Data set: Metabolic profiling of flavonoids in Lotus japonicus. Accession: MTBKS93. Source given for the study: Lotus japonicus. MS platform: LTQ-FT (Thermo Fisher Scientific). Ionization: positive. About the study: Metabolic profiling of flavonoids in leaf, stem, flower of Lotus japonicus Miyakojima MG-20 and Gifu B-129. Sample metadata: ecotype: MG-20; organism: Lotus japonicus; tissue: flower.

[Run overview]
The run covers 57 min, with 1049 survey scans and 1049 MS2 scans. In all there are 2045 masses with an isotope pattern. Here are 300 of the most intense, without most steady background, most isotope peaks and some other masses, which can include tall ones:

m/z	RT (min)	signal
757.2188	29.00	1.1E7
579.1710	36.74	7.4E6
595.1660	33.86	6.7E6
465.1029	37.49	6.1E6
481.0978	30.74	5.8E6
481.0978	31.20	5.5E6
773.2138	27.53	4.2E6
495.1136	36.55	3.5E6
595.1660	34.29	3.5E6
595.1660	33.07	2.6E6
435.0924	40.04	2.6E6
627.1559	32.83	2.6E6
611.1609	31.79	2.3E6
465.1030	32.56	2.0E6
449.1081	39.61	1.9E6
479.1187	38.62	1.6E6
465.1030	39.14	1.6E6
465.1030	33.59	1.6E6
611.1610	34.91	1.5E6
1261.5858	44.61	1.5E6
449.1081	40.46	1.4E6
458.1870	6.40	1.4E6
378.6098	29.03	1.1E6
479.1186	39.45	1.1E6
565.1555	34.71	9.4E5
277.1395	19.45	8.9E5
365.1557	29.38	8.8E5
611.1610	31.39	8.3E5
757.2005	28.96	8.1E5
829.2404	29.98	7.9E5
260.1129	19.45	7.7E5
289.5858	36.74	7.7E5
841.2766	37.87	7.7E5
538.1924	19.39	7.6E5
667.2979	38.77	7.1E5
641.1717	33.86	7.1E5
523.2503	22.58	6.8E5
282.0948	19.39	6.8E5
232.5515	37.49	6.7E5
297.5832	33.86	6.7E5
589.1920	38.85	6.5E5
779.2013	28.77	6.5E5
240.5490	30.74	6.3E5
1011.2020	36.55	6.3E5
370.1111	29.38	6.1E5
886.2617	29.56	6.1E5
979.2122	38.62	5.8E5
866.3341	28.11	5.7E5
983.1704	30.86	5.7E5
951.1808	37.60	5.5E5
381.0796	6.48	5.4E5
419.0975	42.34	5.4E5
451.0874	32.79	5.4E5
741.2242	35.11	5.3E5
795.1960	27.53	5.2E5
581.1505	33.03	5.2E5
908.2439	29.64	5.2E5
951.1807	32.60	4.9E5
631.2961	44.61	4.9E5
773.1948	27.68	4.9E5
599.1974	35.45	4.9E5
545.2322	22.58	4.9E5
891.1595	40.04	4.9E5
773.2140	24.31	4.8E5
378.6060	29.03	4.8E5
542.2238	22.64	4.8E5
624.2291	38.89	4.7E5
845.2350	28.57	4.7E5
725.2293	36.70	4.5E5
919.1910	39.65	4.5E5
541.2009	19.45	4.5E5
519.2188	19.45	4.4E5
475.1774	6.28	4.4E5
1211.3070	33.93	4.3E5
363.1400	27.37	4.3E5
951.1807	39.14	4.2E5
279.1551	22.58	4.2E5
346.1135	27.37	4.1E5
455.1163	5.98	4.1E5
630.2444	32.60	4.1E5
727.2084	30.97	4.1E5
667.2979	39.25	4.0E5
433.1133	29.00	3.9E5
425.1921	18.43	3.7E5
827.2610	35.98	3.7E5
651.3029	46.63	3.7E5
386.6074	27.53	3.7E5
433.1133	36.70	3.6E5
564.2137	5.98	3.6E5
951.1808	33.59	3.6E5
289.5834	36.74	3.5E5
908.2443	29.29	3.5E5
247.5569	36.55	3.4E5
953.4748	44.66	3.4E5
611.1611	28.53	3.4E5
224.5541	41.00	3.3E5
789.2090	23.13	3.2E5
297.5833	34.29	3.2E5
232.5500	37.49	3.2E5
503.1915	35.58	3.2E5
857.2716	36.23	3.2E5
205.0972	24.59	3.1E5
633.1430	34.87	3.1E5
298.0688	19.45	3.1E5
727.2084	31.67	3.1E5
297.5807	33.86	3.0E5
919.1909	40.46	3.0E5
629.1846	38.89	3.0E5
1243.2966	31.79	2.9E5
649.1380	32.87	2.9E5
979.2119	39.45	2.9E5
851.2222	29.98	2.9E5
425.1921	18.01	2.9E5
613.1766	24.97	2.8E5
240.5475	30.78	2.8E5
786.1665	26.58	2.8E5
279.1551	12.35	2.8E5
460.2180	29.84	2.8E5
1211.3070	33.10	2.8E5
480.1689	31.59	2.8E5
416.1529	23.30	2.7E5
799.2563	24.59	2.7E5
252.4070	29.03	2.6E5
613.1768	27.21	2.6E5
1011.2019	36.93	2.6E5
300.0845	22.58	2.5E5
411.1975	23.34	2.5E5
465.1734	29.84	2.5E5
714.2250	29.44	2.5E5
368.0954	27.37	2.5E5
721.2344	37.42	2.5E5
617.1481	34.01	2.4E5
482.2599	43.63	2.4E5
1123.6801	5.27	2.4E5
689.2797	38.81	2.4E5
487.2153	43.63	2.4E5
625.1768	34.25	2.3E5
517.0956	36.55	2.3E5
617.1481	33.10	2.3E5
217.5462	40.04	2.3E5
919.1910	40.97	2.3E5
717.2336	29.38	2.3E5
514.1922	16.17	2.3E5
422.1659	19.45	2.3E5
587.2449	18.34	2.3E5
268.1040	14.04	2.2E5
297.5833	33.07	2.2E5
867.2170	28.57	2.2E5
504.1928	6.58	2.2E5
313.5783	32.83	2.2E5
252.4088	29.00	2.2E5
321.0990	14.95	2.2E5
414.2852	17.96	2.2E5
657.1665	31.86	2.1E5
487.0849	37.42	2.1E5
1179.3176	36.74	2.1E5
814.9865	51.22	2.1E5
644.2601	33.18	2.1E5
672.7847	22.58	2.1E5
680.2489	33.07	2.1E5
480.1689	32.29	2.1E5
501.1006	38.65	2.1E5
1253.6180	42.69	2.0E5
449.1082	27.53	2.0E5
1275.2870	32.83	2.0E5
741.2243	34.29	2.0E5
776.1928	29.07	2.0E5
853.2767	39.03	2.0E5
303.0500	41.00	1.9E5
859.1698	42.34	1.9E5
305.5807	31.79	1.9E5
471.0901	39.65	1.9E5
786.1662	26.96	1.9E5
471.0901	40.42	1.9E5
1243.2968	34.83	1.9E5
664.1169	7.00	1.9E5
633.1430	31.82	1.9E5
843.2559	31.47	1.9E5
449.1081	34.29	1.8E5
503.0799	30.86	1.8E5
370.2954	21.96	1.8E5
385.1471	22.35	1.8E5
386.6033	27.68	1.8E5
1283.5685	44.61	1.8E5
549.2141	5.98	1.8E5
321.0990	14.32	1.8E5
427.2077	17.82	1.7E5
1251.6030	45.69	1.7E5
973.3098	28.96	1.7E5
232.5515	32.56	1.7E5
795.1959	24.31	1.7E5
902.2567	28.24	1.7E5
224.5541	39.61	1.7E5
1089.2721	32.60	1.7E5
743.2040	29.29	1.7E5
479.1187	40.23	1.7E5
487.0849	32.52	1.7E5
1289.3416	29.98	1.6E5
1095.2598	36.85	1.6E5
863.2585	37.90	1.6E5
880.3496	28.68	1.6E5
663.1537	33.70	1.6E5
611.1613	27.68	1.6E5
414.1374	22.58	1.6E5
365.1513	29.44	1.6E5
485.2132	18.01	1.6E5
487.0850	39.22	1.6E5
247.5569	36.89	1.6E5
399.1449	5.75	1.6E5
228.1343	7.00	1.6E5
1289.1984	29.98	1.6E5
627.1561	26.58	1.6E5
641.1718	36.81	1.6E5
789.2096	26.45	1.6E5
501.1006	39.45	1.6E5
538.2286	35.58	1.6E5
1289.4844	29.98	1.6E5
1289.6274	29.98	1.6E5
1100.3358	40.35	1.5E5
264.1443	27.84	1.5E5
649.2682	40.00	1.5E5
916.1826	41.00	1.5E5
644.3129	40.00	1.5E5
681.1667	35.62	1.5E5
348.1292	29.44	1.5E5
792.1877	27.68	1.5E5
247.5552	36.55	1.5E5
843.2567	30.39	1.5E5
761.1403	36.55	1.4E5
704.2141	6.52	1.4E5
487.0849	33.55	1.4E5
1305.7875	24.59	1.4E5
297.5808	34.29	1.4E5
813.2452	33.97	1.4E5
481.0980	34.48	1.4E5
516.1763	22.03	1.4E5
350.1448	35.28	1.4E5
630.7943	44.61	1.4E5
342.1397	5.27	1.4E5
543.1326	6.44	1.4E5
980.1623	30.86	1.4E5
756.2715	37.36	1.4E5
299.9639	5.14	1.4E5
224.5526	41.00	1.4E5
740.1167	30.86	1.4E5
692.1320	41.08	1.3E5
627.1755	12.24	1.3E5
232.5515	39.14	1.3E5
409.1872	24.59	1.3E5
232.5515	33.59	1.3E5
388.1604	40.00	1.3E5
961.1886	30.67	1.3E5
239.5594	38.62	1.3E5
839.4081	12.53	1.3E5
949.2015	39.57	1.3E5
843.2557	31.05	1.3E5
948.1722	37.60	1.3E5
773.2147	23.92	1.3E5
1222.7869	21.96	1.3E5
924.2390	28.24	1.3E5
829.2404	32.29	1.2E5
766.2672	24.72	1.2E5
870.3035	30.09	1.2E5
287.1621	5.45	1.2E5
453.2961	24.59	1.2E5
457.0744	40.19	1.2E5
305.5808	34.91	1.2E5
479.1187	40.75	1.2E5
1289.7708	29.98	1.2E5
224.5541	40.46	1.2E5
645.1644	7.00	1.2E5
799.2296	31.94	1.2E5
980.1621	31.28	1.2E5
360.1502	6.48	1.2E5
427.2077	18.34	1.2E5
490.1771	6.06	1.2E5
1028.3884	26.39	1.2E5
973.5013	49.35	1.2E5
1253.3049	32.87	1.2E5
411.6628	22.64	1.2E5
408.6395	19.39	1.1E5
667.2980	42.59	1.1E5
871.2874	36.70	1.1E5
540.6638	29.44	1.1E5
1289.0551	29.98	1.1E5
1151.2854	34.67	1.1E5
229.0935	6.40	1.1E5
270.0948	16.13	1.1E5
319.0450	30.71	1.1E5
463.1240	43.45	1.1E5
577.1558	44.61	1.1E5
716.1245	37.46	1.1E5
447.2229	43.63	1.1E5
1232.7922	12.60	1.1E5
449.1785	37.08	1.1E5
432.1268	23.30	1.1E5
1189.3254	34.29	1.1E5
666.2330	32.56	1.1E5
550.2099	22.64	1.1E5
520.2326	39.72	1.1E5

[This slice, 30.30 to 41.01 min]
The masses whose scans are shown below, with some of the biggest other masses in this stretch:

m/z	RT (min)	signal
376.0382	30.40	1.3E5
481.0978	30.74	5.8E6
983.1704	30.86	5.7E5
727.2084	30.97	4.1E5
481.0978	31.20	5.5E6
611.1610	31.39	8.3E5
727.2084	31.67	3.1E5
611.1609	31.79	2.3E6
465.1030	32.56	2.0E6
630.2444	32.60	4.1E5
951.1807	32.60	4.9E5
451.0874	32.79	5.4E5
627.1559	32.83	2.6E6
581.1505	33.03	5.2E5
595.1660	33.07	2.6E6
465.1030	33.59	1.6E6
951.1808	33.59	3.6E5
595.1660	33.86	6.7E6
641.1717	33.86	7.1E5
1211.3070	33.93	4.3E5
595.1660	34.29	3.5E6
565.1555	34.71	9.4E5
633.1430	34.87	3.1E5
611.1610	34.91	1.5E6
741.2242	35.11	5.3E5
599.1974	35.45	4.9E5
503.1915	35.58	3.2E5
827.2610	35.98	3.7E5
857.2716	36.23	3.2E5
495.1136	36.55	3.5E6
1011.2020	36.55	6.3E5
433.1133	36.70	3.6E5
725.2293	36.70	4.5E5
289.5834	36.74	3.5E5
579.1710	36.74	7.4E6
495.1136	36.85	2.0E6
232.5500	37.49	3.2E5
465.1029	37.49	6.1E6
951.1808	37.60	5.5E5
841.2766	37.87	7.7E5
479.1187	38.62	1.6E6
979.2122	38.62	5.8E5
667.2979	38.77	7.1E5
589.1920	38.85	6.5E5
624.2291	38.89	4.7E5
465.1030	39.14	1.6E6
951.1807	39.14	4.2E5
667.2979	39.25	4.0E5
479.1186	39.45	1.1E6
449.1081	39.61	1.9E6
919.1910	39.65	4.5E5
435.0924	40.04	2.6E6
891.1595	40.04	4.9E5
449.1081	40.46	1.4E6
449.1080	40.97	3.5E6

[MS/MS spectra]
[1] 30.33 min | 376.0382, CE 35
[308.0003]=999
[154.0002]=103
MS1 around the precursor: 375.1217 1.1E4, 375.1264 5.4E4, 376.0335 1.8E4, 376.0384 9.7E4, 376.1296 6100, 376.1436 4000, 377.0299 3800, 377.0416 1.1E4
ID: [M+H]+ of C15H16Cl3N3O2: Prochloraz, CCCN(CCOc1c(Cl)cc(Cl)cc1Cl)C(=O)n1ccnc1, or an isomer much like it. Confidence 0.99. Likely class: Phenol ethers.
Possible structures for C15H16Cl3N3O2 [M+H]+ (probability):
- Prochloraz, CCCN(CCOc1c(Cl)cc(Cl)cc1Cl)C(=O)n1ccnc1: 0.47
- none of these: 0.53

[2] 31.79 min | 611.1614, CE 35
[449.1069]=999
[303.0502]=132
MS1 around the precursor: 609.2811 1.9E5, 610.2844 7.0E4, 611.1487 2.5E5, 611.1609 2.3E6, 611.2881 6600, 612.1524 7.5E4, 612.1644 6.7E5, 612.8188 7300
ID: Ion formula C27H31O16+; adduct and structure open. Confidence 0.99. Likely class: Flavonoids.

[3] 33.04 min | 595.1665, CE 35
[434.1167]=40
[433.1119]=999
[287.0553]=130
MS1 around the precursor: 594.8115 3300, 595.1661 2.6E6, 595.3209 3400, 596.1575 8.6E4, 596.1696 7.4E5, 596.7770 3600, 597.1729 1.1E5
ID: Ion formula C27H31O15+; adduct and structure open. Confidence 0.98. Likely class: Flavonoids.

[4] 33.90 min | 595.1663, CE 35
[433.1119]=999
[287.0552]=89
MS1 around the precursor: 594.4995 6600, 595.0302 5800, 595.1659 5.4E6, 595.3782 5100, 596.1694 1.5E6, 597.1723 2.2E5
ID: Ion formula C27H31O15+; adduct and structure open. Confidence 0.98. Likely class: Flavonoids.

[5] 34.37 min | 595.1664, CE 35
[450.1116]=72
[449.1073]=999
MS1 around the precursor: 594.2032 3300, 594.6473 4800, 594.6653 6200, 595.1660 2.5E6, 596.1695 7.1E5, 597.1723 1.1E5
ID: Ion formula C27H31O15+; adduct and structure open. Confidence 0.98.

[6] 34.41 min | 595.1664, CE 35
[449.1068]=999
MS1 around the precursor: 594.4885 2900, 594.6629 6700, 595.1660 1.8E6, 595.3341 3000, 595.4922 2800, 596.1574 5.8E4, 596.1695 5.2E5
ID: Ion formula C27H31O15+; adduct and structure open. Confidence 0.98.

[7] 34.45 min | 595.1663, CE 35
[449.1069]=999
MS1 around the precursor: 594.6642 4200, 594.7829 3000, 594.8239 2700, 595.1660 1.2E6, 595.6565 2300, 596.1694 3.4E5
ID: Ion formula C27H31O15+; adduct and structure open. Confidence 0.98.

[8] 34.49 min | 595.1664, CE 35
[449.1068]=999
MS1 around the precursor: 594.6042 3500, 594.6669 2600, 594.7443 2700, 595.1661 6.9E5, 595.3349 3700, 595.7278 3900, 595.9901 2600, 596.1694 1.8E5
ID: Ion formula C27H31O15+; adduct and structure open. Confidence 0.98.

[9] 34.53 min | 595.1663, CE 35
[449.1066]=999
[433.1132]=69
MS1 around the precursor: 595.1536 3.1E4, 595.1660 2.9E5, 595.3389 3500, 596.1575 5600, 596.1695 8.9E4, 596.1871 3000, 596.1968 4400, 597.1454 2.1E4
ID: Ion formula C27H31O15+; adduct and structure open. Confidence 1.00. Likely class: Flavonoids.

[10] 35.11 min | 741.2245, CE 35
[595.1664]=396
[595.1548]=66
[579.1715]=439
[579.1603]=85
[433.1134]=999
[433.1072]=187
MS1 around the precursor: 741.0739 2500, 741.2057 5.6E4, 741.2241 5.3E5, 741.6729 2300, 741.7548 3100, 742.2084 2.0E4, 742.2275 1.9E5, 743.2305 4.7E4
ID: Ion C33H41O19+, likely [M+H]+ of C33H40O19; structure open. Confidence 0.97.

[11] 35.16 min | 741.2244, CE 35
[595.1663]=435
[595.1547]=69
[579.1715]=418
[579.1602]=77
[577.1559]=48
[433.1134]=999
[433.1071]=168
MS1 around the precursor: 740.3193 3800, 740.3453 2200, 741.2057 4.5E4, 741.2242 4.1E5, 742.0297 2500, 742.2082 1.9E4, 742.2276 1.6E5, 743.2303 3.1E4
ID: Ion C33H41O19+, likely [M+H]+ of C33H40O19; structure open. Confidence 0.97.

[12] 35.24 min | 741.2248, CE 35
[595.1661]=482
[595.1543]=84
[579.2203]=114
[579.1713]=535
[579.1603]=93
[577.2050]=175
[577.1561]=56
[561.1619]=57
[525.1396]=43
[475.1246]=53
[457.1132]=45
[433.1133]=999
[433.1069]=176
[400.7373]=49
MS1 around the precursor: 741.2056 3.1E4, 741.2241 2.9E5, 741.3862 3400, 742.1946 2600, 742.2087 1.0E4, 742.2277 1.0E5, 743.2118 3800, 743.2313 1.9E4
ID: Ion C33H41O19+, likely [M+H]+ of C33H40O19; structure open. Confidence 0.93.

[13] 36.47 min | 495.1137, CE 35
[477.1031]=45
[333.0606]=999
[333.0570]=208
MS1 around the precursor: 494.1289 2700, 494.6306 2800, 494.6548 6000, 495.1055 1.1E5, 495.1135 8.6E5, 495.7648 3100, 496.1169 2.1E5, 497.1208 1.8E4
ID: Ion C22H23O13+, likely [M+H]+ of C22H22O13; structure open. Confidence 0.96. Likely class: Flavonoids.

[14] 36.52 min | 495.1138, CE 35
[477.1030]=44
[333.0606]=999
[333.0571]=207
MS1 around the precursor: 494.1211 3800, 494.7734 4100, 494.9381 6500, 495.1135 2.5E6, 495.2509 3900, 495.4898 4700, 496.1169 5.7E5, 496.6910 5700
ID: Ion C22H23O13+, likely [M+H]+ of C22H22O13; structure open. Confidence 0.96. Likely class: Flavonoids.

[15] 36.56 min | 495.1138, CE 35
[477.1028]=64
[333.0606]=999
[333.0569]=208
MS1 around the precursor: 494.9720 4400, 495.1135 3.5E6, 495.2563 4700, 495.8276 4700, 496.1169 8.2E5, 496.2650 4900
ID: Ion C22H23O13+, likely [M+H]+ of C22H22O13; structure open. Confidence 0.91. Likely class: Flavonoids.

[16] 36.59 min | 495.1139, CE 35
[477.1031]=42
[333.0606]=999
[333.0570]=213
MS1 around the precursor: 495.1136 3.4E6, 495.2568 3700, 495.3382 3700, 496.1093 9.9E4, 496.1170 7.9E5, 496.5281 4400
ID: Ion C22H23O13+, likely [M+H]+ of C22H22O13; structure open. Confidence 0.96. Likely class: Flavonoids.

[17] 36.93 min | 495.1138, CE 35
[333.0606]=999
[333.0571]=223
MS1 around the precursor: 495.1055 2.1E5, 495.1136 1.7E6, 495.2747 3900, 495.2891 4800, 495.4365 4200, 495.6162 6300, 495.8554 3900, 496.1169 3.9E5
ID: Ion C22H23O13+, likely [M+H]+ of C22H22O13; structure open. Confidence 0.96. Likely class: Flavonoids.

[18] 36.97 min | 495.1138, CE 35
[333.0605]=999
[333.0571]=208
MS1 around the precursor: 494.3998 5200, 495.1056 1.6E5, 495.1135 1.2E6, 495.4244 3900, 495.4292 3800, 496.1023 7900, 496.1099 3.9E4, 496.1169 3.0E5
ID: Ion C22H23O13+, likely [M+H]+ of C22H22O13; structure open. Confidence 0.96. Likely class: Flavonoids.

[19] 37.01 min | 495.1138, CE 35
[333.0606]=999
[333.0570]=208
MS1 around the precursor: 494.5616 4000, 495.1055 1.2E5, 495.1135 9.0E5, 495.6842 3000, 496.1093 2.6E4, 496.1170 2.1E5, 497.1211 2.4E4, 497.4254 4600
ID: Ion C22H23O13+, likely [M+H]+ of C22H22O13; structure open. Confidence 0.95. Likely class: Flavonoids.

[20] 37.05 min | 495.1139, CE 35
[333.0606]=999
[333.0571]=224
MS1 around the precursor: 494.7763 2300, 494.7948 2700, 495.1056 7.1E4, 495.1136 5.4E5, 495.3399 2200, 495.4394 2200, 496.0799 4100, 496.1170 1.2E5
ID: Ion C22H23O13+, likely [M+H]+ of C22H22O13; structure open. Confidence 0.96. Likely class: Flavonoids.

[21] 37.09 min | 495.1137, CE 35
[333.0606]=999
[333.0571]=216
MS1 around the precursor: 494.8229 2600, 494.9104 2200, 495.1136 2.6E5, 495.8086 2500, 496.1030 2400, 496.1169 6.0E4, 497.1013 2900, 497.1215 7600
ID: Ion C22H23O13+, likely [M+H]+ of C22H22O13; structure open. Confidence 0.95. Likely class: Flavonoids.

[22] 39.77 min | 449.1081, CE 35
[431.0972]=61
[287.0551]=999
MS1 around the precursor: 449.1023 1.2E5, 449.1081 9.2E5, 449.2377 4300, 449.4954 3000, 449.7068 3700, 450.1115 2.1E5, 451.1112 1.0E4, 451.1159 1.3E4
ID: Ion formula C21H21O11+; adduct and structure open. Confidence 1.00. Likely class: Flavonoids.

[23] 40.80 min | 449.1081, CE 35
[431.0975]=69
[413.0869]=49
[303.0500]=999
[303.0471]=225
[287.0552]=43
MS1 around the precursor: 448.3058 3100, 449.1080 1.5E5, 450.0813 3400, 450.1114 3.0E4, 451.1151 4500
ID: Ion formula C21H21O11+; adduct and structure open. Confidence 0.99. Likely class: Flavonoids.

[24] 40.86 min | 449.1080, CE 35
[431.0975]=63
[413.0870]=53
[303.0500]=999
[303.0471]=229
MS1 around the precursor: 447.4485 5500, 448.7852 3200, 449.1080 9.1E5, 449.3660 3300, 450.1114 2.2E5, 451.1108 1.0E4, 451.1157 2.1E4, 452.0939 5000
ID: Ion formula C21H21O11+; adduct and structure open. Confidence 0.99. Likely class: Flavonoids.

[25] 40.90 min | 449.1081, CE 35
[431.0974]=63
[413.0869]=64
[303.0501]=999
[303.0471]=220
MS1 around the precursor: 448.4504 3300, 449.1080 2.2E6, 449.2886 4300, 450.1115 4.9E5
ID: Ion formula C21H21O11+; adduct and structure open. Confidence 0.99. Likely class: Flavonoids.

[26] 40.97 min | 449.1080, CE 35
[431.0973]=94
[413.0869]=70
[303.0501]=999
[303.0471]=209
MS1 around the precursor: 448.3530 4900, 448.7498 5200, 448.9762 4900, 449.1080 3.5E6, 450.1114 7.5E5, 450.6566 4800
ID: Ion formula C21H21O11+; adduct and structure open. Confidence 0.99. Likely class: Flavonoids.

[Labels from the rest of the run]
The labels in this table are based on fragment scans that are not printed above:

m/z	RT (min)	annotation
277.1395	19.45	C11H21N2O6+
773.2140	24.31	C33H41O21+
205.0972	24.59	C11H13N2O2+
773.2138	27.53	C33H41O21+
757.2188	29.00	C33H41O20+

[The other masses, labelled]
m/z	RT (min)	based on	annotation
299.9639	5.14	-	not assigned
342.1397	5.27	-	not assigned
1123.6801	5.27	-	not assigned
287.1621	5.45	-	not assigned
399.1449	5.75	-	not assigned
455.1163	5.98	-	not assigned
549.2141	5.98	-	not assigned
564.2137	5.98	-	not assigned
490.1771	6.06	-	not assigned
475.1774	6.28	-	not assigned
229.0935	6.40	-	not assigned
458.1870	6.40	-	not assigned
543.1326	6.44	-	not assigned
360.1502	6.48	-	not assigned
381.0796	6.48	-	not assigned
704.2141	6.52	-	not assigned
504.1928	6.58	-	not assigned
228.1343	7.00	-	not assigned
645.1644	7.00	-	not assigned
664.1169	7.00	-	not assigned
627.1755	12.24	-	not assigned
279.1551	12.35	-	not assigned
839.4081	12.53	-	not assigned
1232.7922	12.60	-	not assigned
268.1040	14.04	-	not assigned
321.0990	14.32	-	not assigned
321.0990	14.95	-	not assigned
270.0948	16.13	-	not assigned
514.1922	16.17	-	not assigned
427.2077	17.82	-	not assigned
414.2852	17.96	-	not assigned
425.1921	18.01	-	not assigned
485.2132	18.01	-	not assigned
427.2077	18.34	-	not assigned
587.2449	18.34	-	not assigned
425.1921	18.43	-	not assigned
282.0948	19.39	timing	probably [M+Na]+ of the molecule that gives 277.1395 (C11H17NO6)
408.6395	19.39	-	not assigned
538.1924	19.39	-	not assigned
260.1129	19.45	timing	probably [M+H]+ of the molecule that gives 277.1395 (C11H17NO6)
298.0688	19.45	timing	probably [M+K]+ of the molecule that gives 277.1395 (C11H17NO6)
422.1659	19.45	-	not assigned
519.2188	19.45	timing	probably [2M+H]+ of the molecule that gives 277.1395 (C11H17NO6)
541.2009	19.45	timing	probably [2M+Na]+ of the molecule that gives 277.1395 (C11H17NO6)
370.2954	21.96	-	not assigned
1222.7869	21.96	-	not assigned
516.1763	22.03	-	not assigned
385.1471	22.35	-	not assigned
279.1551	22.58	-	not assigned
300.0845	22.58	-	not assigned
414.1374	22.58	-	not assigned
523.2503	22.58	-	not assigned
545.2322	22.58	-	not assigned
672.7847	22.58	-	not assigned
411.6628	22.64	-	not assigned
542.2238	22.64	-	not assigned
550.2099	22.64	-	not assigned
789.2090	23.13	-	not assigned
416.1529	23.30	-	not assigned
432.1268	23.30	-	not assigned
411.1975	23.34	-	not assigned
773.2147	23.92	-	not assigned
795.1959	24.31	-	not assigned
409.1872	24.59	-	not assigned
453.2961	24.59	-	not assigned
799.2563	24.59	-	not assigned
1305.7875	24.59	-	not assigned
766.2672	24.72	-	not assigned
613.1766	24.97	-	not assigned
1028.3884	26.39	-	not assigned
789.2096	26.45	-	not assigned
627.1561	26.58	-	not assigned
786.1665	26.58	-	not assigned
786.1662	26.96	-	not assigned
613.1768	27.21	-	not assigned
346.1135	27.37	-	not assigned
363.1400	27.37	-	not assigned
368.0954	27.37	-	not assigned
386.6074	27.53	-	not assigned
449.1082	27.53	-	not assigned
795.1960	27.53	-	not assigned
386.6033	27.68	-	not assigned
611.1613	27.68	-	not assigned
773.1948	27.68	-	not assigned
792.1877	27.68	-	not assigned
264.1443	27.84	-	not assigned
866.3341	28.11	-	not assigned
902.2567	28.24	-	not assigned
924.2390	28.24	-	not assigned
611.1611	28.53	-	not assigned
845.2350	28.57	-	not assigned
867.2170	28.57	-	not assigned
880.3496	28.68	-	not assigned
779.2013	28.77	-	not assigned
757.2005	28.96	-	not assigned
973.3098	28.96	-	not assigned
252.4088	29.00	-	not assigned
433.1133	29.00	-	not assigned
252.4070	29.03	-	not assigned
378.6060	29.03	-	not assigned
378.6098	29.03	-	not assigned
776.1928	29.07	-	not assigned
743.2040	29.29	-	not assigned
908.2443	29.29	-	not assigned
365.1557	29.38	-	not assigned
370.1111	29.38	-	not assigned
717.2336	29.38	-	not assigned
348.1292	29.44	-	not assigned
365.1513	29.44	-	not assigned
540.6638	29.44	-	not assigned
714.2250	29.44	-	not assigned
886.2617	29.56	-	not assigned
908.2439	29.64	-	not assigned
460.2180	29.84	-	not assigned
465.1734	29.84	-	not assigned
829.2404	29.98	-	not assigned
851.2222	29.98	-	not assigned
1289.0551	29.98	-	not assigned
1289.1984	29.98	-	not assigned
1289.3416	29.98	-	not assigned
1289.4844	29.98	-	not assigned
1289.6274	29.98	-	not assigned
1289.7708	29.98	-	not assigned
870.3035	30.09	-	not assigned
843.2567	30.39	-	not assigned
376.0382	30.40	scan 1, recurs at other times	Prochloraz or an isomer, C15H16Cl3N3O2 [M+H]+ (perhaps background, or a peak's tail)
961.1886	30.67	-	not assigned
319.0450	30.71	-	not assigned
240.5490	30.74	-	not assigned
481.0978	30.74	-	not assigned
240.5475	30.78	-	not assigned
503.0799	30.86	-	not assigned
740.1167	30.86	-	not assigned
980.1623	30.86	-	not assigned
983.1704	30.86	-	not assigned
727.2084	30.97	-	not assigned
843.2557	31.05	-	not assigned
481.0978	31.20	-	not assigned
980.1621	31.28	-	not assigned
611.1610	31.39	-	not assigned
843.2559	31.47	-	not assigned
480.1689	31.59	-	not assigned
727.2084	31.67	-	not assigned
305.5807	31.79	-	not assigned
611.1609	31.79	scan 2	C27H31O16+, which with 633.1430 and 1243.2966 fits [M+H]+ of C27H30O16
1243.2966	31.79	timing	probably [2M+Na]+ of the molecule that gives 611.1609 (C27H30O16)
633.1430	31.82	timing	probably [M+Na]+ of the molecule that gives 611.1609 (C27H30O16)
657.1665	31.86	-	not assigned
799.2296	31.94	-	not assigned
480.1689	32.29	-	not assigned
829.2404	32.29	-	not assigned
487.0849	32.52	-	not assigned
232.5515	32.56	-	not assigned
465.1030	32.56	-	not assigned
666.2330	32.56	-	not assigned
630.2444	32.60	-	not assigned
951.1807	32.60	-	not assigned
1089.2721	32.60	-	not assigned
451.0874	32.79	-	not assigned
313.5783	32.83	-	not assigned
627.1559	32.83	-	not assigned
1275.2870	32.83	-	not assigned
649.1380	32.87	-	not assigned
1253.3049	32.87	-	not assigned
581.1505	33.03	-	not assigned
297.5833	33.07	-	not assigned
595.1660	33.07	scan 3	C27H31O15+, which with 617.1481 and 1211.3070 fits [M+H]+ of C27H30O15
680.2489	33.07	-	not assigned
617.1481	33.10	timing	probably [M+Na]+ of the molecule that gives 595.1660 (C27H30O15)
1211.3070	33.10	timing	probably [2M+Na]+ of the molecule that gives 595.1660 (C27H30O15)
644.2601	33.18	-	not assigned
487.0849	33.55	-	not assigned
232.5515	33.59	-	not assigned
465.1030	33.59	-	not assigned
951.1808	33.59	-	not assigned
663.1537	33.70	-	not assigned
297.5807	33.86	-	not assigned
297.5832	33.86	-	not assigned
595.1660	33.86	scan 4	C27H31O15+
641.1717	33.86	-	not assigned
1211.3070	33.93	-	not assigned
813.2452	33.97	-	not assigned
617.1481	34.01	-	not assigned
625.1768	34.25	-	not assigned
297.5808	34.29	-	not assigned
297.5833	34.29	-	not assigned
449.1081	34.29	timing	probably an in-source fragment of the molecule that gives 595.1660 (C27H31O15+)
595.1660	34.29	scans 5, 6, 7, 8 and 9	C27H31O15+
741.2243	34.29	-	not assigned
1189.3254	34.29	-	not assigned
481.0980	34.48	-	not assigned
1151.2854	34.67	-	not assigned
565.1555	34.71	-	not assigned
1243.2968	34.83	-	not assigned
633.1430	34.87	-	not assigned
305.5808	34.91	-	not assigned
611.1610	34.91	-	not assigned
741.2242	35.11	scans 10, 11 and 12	probably C33H40O19 [M+H]+
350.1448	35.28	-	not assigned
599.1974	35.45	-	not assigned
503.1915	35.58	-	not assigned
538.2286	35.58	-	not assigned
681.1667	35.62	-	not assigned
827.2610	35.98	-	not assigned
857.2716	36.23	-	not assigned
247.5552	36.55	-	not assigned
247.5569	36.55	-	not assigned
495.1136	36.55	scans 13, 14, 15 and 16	probably C22H22O13 [M+H]+
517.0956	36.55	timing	probably [M+Na]+ of the molecule that gives 495.1136 (C22H22O13)
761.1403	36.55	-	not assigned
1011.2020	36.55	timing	probably [2M+Na]+ of the molecule that gives 495.1136 (C22H22O13)
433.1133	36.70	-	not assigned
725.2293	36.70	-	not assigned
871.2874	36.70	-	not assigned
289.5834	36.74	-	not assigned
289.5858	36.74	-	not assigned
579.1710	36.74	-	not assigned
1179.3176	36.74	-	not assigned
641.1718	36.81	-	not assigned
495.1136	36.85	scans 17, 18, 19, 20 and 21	probably C22H22O13 [M+H]+
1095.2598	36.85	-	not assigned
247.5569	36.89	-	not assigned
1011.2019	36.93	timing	probably [2M+Na]+ of the molecule that gives 495.1136 (C22H22O13)
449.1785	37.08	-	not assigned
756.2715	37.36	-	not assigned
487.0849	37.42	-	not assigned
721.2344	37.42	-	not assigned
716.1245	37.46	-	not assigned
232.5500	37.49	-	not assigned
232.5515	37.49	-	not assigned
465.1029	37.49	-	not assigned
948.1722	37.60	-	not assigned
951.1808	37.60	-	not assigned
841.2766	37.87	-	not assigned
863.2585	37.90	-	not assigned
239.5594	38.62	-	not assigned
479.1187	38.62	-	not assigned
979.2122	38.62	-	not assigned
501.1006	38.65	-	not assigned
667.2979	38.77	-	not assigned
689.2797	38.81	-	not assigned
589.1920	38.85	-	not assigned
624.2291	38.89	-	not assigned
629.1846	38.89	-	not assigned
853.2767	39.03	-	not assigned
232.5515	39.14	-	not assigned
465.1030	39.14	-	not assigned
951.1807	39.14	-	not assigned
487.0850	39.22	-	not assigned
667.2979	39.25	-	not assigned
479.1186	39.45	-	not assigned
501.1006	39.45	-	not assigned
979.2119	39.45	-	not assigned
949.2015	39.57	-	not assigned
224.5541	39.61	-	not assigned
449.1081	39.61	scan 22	C21H21O11+, which with 471.0901 and 919.1910 fits [M+H]+ of C21H20O11
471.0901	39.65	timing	probably [M+Na]+ of the molecule that gives 449.1081 (C21H20O11)
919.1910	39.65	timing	probably [2M+Na]+ of the molecule that gives 449.1081 (C21H20O11)
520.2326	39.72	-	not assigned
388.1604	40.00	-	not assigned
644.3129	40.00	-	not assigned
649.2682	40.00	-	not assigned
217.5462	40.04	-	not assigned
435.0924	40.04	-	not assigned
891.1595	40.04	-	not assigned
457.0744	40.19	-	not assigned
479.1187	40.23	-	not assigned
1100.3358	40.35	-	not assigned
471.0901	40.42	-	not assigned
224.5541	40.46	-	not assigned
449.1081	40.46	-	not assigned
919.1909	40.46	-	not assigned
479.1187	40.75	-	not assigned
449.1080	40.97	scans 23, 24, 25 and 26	C21H21O11+
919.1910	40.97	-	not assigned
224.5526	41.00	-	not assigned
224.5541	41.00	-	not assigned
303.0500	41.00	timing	probably an in-source fragment of the molecule that gives 449.1080 (C21H21O11+)
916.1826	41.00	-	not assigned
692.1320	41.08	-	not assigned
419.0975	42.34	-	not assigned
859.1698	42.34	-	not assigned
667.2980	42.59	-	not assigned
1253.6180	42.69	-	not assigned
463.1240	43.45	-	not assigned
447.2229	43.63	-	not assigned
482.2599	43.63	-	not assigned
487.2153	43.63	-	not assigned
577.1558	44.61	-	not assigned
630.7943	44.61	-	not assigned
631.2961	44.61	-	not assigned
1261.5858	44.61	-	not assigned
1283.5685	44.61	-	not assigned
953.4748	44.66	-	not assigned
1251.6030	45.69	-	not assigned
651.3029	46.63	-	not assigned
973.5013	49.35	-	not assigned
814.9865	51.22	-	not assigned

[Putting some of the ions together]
- At 19.45 min, 6 masses probably come from one molecule, C11H17NO6: 277.1395 [M+NH4]+, 260.1129 [M+H]+, 282.0948 [M+Na]+, 298.0688 [M+K]+, 519.2188 [2M+H]+ and 541.2009 [2M+Na]+.
- At 31.79 min, 3 masses probably come from one molecule, C27H30O16: 611.1609 [M+H]+, 633.1430 [M+Na]+ and 1243.2966 [2M+Na]+.
- At 33.07 min, 3 masses probably come from one molecule, C27H30O15: 595.1660 [M+H]+, 617.1481 [M+Na]+ and 1211.3070 [2M+Na]+.
- At 36.55 min, 3 masses probably come from one molecule, C22H22O13: 495.1136 [M+H]+, 517.0956 [M+Na]+ and 1011.2020 [2M+Na]+.
- At 36.85 min, 2 masses probably come from one molecule, C22H22O13: 495.1136 [M+H]+ and 1011.2019 [2M+Na]+.
- At 39.61 min, 3 masses probably come from one molecule, C21H20O11: 449.1081 [M+H]+, 471.0901 [M+Na]+ and 919.1910 [2M+Na]+.